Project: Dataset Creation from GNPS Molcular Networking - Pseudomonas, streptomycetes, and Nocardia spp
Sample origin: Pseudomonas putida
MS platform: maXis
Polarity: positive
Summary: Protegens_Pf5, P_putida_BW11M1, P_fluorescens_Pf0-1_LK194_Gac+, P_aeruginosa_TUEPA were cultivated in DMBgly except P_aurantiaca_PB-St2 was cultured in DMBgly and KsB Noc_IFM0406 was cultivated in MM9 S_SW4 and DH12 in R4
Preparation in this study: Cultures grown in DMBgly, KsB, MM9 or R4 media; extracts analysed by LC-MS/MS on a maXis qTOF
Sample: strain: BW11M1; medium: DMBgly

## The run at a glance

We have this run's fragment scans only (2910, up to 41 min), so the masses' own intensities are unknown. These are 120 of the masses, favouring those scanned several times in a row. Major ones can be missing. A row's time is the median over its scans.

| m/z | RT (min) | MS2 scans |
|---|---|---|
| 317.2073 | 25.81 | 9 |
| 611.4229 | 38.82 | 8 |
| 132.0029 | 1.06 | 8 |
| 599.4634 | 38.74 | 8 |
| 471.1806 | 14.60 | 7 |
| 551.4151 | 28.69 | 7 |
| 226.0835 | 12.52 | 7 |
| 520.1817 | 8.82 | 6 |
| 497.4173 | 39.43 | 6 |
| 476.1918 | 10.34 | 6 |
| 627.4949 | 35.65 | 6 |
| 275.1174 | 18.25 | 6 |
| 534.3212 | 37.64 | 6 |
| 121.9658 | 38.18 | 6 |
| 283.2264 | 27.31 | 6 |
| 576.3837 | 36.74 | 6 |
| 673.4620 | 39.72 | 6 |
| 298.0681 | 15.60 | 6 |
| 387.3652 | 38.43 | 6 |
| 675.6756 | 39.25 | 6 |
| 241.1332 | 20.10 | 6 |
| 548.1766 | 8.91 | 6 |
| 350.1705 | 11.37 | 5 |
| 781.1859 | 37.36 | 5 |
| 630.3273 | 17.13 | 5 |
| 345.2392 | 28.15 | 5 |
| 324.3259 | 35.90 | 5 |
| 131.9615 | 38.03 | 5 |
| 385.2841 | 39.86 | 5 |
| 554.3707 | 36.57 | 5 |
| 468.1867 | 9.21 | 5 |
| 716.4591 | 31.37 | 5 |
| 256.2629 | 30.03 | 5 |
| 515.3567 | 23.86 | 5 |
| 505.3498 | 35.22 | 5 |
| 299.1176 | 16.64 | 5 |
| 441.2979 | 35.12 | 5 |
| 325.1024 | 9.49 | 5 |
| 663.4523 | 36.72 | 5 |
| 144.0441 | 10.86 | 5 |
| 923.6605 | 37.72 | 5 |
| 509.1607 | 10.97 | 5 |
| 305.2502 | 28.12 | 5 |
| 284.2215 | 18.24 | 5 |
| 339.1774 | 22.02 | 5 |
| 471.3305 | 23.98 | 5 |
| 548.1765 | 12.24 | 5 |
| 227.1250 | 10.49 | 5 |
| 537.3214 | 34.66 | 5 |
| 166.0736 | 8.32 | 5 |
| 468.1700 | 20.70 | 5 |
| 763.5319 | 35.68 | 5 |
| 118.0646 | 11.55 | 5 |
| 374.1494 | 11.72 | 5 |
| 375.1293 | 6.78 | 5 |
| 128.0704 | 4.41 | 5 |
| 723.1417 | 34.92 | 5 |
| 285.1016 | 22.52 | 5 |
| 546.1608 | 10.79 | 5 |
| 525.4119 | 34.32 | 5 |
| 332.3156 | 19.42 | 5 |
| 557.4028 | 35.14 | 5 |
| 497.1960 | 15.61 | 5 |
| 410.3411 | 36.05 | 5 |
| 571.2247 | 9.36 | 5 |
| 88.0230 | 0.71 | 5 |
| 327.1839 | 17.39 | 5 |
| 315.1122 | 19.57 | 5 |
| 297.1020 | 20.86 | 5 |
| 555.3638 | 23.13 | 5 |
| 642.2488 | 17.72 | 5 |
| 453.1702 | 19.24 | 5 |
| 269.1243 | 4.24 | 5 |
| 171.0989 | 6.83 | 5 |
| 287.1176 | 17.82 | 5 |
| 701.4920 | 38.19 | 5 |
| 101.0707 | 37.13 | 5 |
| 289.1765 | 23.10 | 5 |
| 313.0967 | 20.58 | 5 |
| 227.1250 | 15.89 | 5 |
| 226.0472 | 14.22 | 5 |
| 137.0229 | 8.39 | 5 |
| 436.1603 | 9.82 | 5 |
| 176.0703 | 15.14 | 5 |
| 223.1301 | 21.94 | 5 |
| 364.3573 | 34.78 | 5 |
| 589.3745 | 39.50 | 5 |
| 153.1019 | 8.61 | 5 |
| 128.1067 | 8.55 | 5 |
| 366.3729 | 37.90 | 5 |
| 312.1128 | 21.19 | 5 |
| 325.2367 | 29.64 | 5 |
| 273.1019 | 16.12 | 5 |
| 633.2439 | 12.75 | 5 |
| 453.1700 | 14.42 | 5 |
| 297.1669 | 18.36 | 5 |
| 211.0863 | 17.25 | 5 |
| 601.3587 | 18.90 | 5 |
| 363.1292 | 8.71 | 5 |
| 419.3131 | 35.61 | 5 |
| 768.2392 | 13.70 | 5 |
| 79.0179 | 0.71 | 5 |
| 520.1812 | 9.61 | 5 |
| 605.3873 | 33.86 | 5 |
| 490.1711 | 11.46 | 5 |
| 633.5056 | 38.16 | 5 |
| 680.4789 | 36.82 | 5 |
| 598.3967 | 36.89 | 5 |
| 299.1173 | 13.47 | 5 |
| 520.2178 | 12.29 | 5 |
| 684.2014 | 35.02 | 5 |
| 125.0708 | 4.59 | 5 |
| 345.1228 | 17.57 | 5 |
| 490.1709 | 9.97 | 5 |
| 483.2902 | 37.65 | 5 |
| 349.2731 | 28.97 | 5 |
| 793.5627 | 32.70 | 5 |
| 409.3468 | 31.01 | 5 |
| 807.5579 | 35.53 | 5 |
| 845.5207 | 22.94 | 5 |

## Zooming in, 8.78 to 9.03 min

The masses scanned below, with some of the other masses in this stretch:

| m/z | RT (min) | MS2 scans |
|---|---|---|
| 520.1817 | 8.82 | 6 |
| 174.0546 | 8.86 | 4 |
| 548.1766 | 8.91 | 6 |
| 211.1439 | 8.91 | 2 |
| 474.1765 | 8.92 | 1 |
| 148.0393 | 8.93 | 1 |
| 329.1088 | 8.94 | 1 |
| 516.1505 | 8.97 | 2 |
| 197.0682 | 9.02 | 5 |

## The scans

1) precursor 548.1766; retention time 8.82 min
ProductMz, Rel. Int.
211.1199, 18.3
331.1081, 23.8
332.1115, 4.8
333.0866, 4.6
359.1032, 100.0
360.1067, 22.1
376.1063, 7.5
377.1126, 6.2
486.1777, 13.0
No formula scored well. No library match.

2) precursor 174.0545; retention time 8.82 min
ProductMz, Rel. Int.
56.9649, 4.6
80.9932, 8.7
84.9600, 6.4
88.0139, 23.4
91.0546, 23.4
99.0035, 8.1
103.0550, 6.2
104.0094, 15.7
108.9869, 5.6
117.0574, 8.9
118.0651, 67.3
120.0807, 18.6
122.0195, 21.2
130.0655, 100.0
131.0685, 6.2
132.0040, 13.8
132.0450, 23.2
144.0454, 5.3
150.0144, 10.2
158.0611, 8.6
The ion is C10H8NO2+.
Annotated peaks: 91.0546 C7H7+ (C3HNO2 lost); 103.0550 C8H7+ (C2HNO2 lost); 118.0651 C8H8N+ (C2O2 lost); 130.0655 C9H8N+ (CO2 lost); 132.0450 C8H6NO+ (C2H2O lost); 144.0454 C9H6NO+ (CH2O lost)

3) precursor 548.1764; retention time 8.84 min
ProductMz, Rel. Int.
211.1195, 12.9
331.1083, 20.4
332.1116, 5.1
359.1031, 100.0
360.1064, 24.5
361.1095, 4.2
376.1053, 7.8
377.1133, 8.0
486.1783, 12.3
No formula scored well. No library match.

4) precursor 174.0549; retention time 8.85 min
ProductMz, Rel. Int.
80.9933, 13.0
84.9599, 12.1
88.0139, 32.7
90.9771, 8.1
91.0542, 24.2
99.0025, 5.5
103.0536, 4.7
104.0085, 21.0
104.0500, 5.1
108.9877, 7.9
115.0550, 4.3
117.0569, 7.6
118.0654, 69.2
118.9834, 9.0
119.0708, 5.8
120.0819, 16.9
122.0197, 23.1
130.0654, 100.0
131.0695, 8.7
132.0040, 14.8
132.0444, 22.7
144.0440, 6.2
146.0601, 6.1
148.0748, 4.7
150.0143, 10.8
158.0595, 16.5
The ion is C10H8NO2+.
Annotated peaks: 91.0542 C7H7+ (C3HNO2 lost); 103.0536 C8H7+ (C2HNO2 lost); 104.0500 C7H6N+ (C3H2O2 lost); 115.0550 C9H7+ (CHNO2 lost); 118.0654 C8H8N+ (C2O2 lost); 130.0654 C9H8N+ (CO2 lost); 132.0444 C8H6NO+ (C2H2O lost); 144.0440 C9H6NO+ (CH2O lost); 146.0601 C9H8NO+ (CO lost)

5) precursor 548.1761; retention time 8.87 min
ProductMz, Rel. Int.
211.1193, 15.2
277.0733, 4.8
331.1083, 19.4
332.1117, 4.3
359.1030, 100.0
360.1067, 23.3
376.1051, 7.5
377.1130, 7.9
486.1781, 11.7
No formula scored well. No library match.

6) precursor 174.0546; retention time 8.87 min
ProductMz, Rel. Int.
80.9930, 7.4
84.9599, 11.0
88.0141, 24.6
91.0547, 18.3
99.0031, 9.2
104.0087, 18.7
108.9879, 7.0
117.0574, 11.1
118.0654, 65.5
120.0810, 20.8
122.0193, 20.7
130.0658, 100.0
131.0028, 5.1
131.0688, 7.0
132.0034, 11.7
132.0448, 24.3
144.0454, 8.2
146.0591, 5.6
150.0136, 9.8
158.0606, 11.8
The ion is C10H8NO2+.
Annotated peaks: 91.0547 C7H7+ (C3HNO2 lost); 117.0574 C8H7N+•; 118.0654 C8H8N+ (C2O2 lost); 130.0658 C9H8N+ (CO2 lost); 132.0448 C8H6NO+ (C2H2O lost); 144.0454 C9H6NO+ (CH2O lost)

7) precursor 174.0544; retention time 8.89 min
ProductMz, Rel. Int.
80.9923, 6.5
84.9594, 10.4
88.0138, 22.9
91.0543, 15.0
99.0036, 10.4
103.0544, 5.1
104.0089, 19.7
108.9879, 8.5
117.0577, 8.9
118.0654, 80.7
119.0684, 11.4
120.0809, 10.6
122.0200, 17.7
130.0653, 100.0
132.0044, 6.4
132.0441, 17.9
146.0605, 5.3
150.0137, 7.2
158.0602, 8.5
The ion is C10H8NO2+.
Annotated peaks: 91.0543 C7H7+ (C3HNO2 lost); 103.0544 C8H7+ (C2HNO2 lost); 118.0654 C8H8N+ (C2O2 lost); 130.0653 C9H8N+ (CO2 lost); 132.0441 C8H6NO+ (C2H2O lost); 146.0605 C9H8NO+ (CO lost)

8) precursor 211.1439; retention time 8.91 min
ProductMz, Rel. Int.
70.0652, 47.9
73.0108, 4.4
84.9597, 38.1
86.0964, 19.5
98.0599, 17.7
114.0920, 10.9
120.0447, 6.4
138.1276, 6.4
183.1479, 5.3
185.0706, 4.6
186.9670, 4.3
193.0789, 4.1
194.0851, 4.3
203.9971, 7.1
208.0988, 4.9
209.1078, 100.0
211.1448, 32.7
The ion is C11H19N2O2+.

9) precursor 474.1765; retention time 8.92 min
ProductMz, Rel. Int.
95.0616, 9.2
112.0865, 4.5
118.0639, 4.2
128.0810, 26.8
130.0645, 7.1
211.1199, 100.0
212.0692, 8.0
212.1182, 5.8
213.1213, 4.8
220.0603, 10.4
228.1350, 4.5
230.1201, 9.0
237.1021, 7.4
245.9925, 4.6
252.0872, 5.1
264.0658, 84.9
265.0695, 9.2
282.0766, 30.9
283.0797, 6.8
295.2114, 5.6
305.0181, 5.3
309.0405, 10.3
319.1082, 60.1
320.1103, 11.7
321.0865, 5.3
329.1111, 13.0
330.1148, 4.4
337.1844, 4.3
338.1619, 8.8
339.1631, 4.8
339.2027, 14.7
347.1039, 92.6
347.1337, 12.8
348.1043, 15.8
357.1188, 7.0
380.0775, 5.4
Tentative composition C25H24N5O5+.
Annotated peaks: 112.0865 C5H10N3+; 130.0645 C9H8N+; 211.1199 C9H15N4O2+; 212.1182 C13H14N3+; 220.0603 C11H10NO4+; 237.1021 C15H13N2O+; 252.0872 C12H14NO5+; 264.0658 C16H10NO3+; 282.0766 C16H12NO4+; 319.1082 C19H15N2O3+; 338.1619 C18H20N5O2+; 347.1039 C20H15N2O4+; 357.1188 C17H17N4O5+

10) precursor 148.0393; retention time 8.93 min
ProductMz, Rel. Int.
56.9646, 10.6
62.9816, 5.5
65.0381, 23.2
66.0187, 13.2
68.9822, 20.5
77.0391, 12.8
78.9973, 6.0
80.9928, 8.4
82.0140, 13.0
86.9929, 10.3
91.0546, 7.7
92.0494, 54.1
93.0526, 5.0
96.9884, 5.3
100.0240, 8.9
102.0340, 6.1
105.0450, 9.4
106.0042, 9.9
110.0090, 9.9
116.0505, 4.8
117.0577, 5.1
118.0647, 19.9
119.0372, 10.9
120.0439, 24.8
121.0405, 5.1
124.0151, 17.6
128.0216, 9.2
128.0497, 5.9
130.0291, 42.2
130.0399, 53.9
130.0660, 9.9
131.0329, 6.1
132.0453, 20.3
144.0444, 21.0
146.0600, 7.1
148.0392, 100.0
Ion C8H6NO2+, likely [M+H]+ of C8H5NO2; structure open.

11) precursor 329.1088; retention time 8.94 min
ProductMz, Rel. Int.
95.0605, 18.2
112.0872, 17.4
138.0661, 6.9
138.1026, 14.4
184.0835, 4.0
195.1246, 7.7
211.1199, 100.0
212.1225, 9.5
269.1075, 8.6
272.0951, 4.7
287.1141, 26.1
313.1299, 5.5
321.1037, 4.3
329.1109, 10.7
Small ions: 138.1026 C7H12N3+, 138.0661 C6H8N3O+, 112.0872 C5H10N3+, 95.0605 C5H7N2+. No formula scored well. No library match.

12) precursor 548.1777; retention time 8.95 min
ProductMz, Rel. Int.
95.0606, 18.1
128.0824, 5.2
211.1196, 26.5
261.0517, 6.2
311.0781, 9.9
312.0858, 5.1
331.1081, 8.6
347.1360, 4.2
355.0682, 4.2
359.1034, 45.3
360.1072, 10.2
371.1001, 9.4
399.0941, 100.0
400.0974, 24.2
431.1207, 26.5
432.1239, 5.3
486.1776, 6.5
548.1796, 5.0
Small ions: 128.0824 C5H10N3O+, 95.0606 C5H7N2+. No formula scored well. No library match.

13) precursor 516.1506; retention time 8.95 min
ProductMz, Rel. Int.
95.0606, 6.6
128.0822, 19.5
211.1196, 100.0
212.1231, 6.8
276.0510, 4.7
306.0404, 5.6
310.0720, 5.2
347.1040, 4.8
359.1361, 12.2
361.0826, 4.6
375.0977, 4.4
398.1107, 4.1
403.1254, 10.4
Small ions: 128.0822 C5H10N3O+, 95.0606 C5H7N2+. Ranked ion formulas (unconfirmed): C26H22N5O7+ 0.17. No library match.

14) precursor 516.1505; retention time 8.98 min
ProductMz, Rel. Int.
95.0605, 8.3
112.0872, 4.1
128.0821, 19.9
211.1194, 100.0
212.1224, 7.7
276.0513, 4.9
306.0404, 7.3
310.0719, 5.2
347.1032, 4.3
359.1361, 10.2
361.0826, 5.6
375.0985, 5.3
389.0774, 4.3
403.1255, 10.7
Small ions: 128.0821 C5H10N3O+, 95.0605 C5H7N2+. Ranked ion formulas (unconfirmed): C26H22N5O7+ 0.17. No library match.

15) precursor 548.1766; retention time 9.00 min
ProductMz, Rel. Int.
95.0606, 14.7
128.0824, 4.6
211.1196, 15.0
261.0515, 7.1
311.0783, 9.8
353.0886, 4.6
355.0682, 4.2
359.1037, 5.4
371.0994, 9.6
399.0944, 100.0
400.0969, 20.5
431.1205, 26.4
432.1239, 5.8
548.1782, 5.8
Small ions: 95.0606 C5H7N2+. Ranked ion formulas (unconfirmed): C27H26N5O8+ 0.10. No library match.

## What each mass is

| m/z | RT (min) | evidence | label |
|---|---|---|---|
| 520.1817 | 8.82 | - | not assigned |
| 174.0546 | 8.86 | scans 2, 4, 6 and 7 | C10H8NO2+ |
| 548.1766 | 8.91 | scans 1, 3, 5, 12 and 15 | not assigned |
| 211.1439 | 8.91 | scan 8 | probably C11H19N2O2+ |
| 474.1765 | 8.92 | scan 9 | tentatively C25H24N5O5+ |
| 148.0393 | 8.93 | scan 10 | probably C8H5NO2 [M+H]+ |
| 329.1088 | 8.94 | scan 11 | not assigned |
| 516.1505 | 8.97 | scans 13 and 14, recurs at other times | not assigned (perhaps background, or a peak's tail) |
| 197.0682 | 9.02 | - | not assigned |